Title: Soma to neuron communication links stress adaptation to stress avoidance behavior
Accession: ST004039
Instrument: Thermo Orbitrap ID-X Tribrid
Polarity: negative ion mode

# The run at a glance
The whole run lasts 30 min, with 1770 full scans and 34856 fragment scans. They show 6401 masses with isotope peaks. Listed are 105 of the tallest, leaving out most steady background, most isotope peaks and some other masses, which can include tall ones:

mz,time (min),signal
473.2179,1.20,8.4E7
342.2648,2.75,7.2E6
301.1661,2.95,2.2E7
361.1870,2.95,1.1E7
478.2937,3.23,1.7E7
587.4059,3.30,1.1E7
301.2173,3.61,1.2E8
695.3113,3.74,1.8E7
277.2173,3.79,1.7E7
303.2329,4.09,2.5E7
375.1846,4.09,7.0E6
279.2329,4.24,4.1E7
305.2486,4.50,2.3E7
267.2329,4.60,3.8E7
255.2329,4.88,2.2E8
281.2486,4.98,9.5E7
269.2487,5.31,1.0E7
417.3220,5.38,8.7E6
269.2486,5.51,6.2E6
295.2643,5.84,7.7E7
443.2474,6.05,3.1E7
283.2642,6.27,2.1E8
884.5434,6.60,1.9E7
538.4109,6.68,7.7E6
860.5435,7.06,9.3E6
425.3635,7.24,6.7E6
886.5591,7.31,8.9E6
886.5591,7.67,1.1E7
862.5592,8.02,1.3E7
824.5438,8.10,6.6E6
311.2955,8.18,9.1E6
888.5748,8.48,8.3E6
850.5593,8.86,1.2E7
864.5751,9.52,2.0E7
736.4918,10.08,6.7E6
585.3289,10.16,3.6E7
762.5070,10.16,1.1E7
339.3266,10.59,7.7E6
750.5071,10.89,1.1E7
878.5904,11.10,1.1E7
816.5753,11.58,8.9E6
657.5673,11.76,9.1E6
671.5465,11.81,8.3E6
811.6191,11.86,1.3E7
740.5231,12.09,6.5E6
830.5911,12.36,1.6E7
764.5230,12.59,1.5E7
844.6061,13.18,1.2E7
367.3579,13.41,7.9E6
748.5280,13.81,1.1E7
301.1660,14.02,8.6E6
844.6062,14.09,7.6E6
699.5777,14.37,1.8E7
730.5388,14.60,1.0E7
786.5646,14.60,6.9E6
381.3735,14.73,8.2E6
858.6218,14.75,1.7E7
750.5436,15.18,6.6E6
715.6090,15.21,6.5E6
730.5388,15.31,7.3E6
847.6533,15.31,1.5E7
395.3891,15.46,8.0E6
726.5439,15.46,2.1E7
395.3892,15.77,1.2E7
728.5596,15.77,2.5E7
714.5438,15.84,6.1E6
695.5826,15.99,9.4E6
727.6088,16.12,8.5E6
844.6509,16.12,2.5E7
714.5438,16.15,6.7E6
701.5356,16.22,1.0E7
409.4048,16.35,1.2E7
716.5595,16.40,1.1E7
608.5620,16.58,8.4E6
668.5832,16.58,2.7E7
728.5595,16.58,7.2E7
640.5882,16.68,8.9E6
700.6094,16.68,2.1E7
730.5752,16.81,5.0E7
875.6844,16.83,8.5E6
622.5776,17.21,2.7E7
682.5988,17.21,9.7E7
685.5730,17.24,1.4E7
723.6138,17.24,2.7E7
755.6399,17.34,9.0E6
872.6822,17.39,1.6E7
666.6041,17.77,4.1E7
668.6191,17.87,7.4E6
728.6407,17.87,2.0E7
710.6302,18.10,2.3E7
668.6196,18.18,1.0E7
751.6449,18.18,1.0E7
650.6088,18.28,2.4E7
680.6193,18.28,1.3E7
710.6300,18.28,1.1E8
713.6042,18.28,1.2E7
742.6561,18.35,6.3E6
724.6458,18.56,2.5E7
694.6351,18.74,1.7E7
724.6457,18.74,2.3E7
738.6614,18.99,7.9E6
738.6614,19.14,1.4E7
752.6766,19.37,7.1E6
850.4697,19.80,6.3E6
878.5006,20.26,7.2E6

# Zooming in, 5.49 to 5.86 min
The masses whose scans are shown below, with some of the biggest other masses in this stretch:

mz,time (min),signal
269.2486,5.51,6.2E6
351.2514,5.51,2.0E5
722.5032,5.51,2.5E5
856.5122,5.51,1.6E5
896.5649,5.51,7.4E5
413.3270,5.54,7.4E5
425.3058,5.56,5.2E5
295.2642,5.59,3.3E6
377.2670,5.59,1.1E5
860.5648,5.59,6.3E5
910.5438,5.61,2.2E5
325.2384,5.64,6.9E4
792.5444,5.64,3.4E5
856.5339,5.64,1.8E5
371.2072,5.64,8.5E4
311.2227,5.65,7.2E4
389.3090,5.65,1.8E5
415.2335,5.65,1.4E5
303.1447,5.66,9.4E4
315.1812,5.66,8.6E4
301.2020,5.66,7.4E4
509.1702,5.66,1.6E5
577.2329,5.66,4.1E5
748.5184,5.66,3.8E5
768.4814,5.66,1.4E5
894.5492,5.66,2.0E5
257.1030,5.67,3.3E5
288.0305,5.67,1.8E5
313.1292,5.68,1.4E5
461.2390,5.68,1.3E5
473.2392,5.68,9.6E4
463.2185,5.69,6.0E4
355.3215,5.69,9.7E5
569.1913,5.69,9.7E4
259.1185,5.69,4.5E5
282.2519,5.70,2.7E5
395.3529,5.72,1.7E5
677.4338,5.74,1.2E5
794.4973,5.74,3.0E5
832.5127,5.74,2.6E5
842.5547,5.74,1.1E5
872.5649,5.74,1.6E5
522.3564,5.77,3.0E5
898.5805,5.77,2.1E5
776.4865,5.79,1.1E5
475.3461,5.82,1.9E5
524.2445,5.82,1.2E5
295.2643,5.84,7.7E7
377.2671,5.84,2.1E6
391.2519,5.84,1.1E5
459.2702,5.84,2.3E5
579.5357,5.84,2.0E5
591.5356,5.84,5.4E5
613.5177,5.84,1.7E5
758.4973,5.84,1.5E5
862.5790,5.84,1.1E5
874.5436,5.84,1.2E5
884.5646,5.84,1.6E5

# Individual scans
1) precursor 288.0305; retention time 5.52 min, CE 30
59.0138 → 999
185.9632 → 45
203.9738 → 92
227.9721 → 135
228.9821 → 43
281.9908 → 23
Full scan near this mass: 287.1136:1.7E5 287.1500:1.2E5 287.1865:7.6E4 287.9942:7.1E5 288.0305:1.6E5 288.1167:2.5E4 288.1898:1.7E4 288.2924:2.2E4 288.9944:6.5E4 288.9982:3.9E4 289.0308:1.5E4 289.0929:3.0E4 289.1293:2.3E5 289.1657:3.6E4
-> Tentative formulas, best first: C11H12Cl2N3O2- 0.14. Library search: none. The spectrum may be mixed.

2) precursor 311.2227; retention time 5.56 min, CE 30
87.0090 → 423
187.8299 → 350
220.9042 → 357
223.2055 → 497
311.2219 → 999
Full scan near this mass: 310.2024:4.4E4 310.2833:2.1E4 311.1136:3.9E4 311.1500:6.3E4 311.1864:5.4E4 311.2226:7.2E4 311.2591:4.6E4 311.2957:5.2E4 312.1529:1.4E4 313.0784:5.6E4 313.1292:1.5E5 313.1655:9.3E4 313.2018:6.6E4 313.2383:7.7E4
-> The ion is C18H31O4-. This scan alone may not settle the call. The spectrum may be mixed.

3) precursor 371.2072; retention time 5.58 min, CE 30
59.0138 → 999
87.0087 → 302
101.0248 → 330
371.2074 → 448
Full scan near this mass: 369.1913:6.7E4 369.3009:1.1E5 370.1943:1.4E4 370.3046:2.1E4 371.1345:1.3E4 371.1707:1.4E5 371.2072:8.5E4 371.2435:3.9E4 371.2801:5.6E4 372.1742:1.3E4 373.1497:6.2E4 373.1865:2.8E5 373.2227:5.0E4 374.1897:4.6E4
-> The ion is C19H31O7-. Estimated probability 0.96.
Assigned peaks: 59.0138: C2H3O2- | 87.0087: C3H3O3- | 101.0248: C4H5O3- | 371.2074: precursor

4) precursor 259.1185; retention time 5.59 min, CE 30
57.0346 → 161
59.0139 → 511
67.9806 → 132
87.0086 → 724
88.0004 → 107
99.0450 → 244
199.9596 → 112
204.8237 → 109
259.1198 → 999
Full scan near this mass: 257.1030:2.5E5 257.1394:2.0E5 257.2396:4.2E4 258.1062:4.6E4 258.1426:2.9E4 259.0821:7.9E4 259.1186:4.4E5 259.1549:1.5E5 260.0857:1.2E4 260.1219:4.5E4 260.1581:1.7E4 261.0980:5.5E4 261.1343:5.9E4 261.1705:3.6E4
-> The ion is C12H19O6-. Estimated probability 0.99.
Assigned peaks: 57.0346: C3H5O- | 59.0139: C2H3O2- | 87.0086: C3H3O3- (loss of C9H16O3) | 99.0450: C5H7O2- (loss of C7H12O4) | 259.1198: precursor

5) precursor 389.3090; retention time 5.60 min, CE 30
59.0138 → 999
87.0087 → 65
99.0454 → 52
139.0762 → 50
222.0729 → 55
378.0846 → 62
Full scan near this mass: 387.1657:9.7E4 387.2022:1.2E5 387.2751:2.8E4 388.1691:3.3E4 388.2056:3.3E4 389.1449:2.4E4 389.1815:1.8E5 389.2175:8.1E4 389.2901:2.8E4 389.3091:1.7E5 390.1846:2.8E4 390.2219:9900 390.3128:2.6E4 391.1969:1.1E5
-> Tentative formulas, best first: C22H45O3S- 0.44. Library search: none. The spectrum may be mixed.

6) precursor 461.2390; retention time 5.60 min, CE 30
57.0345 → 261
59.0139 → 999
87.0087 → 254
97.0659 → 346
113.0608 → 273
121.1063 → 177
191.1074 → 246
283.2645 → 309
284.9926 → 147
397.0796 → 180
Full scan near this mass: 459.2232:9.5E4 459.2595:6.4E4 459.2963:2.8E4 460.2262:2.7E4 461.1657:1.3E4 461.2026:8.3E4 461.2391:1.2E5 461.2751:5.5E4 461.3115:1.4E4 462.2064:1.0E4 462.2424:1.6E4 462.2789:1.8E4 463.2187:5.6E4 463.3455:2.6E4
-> Ion formula probably C22H37O10-. Estimated probability 0.68. The spectrum may be mixed.
Assigned peaks: 57.0345: C3H5O- | 59.0139: C2H3O2- | 87.0087: C3H3O3- | 97.0659: C6H9O- | 113.0608: C6H9O2- | 191.1074: C12H15O2- | 283.2645: C18H35O2- (loss of C4H2O8)

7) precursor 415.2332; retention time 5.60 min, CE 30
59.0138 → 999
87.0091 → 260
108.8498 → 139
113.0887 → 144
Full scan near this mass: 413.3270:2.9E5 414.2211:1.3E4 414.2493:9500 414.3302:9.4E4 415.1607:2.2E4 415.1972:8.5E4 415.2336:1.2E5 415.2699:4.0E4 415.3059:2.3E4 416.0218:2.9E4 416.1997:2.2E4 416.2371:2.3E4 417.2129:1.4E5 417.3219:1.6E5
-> The ion is C21H35O8-. Estimated probability 0.98.
Assigned peaks: 59.0138: C2H3O2- | 87.0091: C3H3O3-

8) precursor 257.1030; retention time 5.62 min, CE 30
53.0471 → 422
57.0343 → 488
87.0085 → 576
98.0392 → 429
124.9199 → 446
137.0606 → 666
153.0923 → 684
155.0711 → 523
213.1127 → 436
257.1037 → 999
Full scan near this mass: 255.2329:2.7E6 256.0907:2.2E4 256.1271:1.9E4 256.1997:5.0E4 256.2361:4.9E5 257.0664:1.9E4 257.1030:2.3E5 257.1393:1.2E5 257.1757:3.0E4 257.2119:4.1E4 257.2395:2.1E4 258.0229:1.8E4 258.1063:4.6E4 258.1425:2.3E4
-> The ion is C12H17O6-. Estimated probability 0.99.
Assigned peaks: 57.0343: C3H5O- | 87.0085: C3H3O3- (loss of C9H14O3) | 137.0606: C8H9O2- (loss of C4H8O4) | 153.0923: C9H13O2- (loss of C3H4O4) | 155.0711: C8H11O3- (loss of C4H6O3) | 213.1127: C11H17O4- (loss of CO2) | 257.1037: precursor

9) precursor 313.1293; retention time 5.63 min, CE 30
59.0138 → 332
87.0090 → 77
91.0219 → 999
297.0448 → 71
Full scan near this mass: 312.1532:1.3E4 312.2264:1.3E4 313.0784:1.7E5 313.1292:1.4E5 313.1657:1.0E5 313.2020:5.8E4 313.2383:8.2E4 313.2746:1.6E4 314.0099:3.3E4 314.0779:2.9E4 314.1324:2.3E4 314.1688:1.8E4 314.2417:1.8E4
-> The ion is C15H21O7-. Another ion of the same compound would help confirm this. Much of the strong signal is not assigned to this ion. The spectrum may be mixed.

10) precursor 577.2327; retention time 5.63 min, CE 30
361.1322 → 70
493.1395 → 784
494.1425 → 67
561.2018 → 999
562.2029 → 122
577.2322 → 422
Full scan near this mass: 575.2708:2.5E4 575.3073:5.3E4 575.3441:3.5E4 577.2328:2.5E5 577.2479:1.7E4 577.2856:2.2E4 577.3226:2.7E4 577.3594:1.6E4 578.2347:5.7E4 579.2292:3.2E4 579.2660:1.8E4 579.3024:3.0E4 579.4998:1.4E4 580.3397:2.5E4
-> Tentative formulas, best first: C26H41O12S- 0.43. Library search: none.

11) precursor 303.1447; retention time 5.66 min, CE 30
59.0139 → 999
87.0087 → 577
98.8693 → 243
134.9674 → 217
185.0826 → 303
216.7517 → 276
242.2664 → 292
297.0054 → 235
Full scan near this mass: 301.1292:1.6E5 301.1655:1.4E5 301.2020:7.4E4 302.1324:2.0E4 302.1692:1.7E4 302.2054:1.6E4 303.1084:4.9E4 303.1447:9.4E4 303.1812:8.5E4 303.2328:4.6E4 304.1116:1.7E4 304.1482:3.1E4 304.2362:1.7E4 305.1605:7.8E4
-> The ion is C14H23O7-. This scan alone may not settle the call. Estimated probability 0.96. The spectrum may be mixed.
Assigned peaks: 59.0139: C2H3O2- | 87.0087: C3H3O3- | 185.0826: C9H13O4- (loss of C5H10O3)

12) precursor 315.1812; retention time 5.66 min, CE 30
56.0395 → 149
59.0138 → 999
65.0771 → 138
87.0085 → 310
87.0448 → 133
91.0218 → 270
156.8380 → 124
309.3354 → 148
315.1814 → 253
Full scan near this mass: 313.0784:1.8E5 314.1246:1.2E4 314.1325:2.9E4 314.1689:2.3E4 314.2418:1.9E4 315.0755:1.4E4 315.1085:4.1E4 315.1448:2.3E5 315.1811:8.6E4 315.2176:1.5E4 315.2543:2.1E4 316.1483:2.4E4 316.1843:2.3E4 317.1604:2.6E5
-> The ion is C16H27O6-. This scan alone may not settle the call. Estimated probability 0.96. The spectrum may be mixed.
Assigned peaks: 59.0138: C2H3O2- | 87.0085: C3H3O3- | 87.0448: C4H7O2- | 315.1814: precursor

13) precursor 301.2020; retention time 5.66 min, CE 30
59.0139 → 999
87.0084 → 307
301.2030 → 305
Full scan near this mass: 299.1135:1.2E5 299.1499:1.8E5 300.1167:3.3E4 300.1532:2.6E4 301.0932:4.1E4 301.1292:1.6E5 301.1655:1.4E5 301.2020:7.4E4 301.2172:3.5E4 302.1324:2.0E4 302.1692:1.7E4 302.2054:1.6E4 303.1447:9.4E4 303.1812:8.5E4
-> The ion is C16H29O5-. Estimated probability 0.93.
Assigned peaks: 59.0139: C2H3O2- | 87.0084: C3H3O3- | 301.2030: precursor

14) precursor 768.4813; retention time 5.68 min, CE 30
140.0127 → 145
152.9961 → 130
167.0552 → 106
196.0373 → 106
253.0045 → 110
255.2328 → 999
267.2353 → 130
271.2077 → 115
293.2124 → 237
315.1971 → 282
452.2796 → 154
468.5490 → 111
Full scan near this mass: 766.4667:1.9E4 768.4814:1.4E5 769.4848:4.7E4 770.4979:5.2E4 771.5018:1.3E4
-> Likely formula C41H72NO10P ([M-H]-, ion C41H71NO10P-). Estimated probability 0.96. Likely class: Glycerophospholipids.
Candidates for C41H72NO10P [M-H]-, with the chance of each: CCCCCCCCCCCCCCCC(=O)OCC(COP(=O)(O)OCCN)OC(=O)CCCC=CCC1C=CC(=O)C1C=CC(O)CCCCC, p=0.19 | other, p=0.81
Assigned peaks: 140.0127: C2H7NO4P- | 152.9961: C3H6O5P- | 167.0552: C5H11O6- | 196.0373: C5H11NO5P- | 255.2328: C16H31O2- | 271.2077: C19H27O- | 293.2124: C18H29O3- | 315.1971: C20H27O3- | 452.2796: C21H43NO7P-

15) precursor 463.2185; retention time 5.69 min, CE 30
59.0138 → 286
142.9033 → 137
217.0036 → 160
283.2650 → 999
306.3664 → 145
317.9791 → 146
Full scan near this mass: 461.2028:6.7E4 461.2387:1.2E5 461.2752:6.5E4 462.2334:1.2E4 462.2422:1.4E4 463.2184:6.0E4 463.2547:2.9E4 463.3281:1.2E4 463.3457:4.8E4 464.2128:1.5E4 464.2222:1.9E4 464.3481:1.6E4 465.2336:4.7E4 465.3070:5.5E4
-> Ion formula probably C21H35O11-. Another ion of the same compound would help confirm this. Estimated probability 0.87. The spectrum may be mixed.
Assigned peaks: 59.0138: C2H3O2-

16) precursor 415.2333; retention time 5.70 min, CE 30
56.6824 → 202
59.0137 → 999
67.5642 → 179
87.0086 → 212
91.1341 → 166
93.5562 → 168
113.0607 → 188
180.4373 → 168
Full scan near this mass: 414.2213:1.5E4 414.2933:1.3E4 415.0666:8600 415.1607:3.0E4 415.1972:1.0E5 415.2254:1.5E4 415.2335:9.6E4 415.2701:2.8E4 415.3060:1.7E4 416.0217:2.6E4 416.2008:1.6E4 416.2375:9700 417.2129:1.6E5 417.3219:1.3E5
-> The ion is C21H35O8-. Estimated probability 0.98. The spectrum may be mixed.
Assigned peaks: 59.0137: C2H3O2- | 87.0086: C3H3O3- | 113.0607: C6H9O2-

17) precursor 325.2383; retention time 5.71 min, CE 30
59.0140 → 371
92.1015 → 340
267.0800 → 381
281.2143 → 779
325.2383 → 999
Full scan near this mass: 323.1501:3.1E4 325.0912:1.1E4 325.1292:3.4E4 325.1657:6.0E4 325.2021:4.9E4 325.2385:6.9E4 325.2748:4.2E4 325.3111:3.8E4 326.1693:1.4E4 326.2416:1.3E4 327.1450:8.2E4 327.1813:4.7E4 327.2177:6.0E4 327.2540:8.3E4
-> Ion formula probably C19H33O4-. The spectrum may be mixed.

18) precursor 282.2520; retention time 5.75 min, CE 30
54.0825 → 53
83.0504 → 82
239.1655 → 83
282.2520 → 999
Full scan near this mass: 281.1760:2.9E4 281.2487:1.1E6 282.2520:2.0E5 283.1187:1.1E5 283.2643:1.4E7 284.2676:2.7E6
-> Ion formula probably C18H33O2-. The selected precursor is its M+1 isotope peak.

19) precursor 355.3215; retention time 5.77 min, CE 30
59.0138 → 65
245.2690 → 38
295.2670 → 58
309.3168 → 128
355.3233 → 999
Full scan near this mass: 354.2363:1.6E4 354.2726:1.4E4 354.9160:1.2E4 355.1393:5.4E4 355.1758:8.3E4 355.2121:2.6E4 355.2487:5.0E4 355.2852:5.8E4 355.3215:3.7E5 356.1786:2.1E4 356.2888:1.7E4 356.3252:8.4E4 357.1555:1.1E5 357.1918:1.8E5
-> The ion is C22H43O3-. Estimated probability 0.99. Likely class: Fatty Acyls.
Assigned peaks: 59.0138: C2H3O2- | 309.3168: C21H41O- (loss of CH2O2) | 355.3233: precursor

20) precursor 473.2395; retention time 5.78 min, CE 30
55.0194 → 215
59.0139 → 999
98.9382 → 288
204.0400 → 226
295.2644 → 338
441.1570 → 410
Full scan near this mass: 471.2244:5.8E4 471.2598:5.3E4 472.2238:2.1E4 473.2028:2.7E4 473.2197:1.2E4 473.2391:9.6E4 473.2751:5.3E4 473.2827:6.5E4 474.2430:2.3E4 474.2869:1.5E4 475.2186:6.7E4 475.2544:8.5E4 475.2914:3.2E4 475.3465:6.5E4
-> Ion formula probably C23H37O10-. This scan alone may not settle the call. Estimated probability 0.87. The spectrum may be mixed.
Assigned peaks: 55.0194: C3H3O- | 59.0139: C2H3O2- | 295.2644: C19H35O2- (loss of C4H2O8)

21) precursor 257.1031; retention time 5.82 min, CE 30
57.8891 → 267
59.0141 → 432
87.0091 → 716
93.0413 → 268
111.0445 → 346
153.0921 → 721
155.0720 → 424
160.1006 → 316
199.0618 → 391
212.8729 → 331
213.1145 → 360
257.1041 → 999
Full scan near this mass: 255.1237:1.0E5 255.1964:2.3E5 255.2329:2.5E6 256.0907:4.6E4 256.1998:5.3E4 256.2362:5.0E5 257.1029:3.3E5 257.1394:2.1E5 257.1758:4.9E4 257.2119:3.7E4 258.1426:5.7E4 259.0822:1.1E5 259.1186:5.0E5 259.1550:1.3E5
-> Ion formula probably C12H17O6-. Estimated probability 0.65.
Assigned peaks: 59.0141: C2H3O2- (loss of C10H14O4) | 87.0091: C3H3O3- (loss of C9H14O3) | 111.0445: C6H7O2- (loss of C6H10O4) | 153.0921: C9H13O2- (loss of C3H4O4) | 155.0720: C8H11O3- (loss of C4H6O3) | 199.0618: C9H11O5- (loss of C3H6O) | 257.1041: precursor

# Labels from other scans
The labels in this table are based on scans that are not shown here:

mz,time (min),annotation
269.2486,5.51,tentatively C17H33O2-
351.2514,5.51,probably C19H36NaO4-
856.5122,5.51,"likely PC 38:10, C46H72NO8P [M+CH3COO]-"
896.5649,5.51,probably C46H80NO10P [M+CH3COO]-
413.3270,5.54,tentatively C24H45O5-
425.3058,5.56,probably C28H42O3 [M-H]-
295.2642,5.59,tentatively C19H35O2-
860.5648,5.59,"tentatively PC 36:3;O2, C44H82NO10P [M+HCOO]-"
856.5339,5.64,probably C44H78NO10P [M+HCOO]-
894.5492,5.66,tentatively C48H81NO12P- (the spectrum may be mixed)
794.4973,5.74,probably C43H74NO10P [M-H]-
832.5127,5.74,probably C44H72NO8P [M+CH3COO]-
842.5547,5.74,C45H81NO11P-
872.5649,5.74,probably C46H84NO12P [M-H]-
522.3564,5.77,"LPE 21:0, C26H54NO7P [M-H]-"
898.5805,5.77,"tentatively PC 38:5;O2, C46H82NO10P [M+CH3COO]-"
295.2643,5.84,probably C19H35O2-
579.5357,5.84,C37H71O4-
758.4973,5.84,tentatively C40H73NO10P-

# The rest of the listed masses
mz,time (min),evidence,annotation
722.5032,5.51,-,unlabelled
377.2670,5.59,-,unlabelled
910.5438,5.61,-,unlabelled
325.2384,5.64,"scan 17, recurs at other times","tentatively C19H33O4- (the spectrum may be mixed) (perhaps background, or a peak's tail)"
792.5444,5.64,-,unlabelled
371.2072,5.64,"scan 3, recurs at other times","C19H31O7- (perhaps background, or a peak's tail)"
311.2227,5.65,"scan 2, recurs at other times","probably C18H31O4- (the spectrum may be mixed) (perhaps background, or a peak's tail)"
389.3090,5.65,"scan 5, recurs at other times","unlabelled (perhaps background, or a peak's tail)"
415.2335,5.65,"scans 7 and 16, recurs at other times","C21H35O8- (perhaps background, or a peak's tail)"
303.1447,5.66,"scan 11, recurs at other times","probably C14H23O7- (the spectrum may be mixed) (perhaps background, or a peak's tail)"
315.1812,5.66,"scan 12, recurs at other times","probably C16H27O6- (the spectrum may be mixed) (perhaps background, or a peak's tail)"
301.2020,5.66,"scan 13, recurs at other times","C16H29O5- (perhaps background, or a peak's tail)"
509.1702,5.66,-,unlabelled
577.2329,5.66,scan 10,unlabelled
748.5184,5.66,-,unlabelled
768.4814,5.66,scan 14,probably C41H72NO10P [M-H]-
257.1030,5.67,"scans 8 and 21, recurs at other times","C12H17O6- (perhaps background, or a peak's tail)"
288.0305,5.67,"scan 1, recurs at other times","unlabelled (perhaps background, or a peak's tail)"
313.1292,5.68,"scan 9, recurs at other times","probably C15H21O7- (the spectrum may be mixed) (perhaps background, or a peak's tail)"
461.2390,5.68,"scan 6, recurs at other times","tentatively C22H37O10- (the spectrum may be mixed) (perhaps background, or a peak's tail)"
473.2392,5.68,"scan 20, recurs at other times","tentatively C23H37O10- (the spectrum may be mixed) (perhaps background, or a peak's tail)"
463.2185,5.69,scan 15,tentatively C21H35O11- (the spectrum may be mixed)
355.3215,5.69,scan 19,C22H43O3-
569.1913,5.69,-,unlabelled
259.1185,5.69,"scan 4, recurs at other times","C12H19O6- (perhaps background, or a peak's tail)"
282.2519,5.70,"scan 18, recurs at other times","perhaps an isotope peak of C18H33O2- (perhaps background, or a peak's tail)"
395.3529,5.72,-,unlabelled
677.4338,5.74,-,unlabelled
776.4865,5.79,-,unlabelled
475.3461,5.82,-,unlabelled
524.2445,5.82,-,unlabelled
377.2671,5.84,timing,probably [M-H+CH3COONa]- of the molecule that gives 295.2643 (C19H36O2)
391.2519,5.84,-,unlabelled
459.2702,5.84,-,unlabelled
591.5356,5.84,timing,probably [2M-H]- of the molecule that gives 295.2643 (C19H36O2)
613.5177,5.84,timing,probably [2M+Na-2H]- of the molecule that gives 295.2643 (C19H36O2)
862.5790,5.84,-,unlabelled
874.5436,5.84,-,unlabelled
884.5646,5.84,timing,probably [M+HCOO]- of the molecule that gives 898.5805 (tentatively PC 38:5;O2)

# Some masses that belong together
- At 5.77 min, 2 masses probably come from one molecule, tentatively PC 38:5;O2 (C46H82NO10P): 898.5805 [M+CH3COO]- and 884.5646 [M+HCOO]-.
- At 5.84 min, 4 masses probably come from one molecule, C19H36O2: 295.2643 [M-H]-, 377.2671 [M-H+CH3COONa]-, 591.5356 [2M-H]- and 613.5177 [2M+Na-2H]-.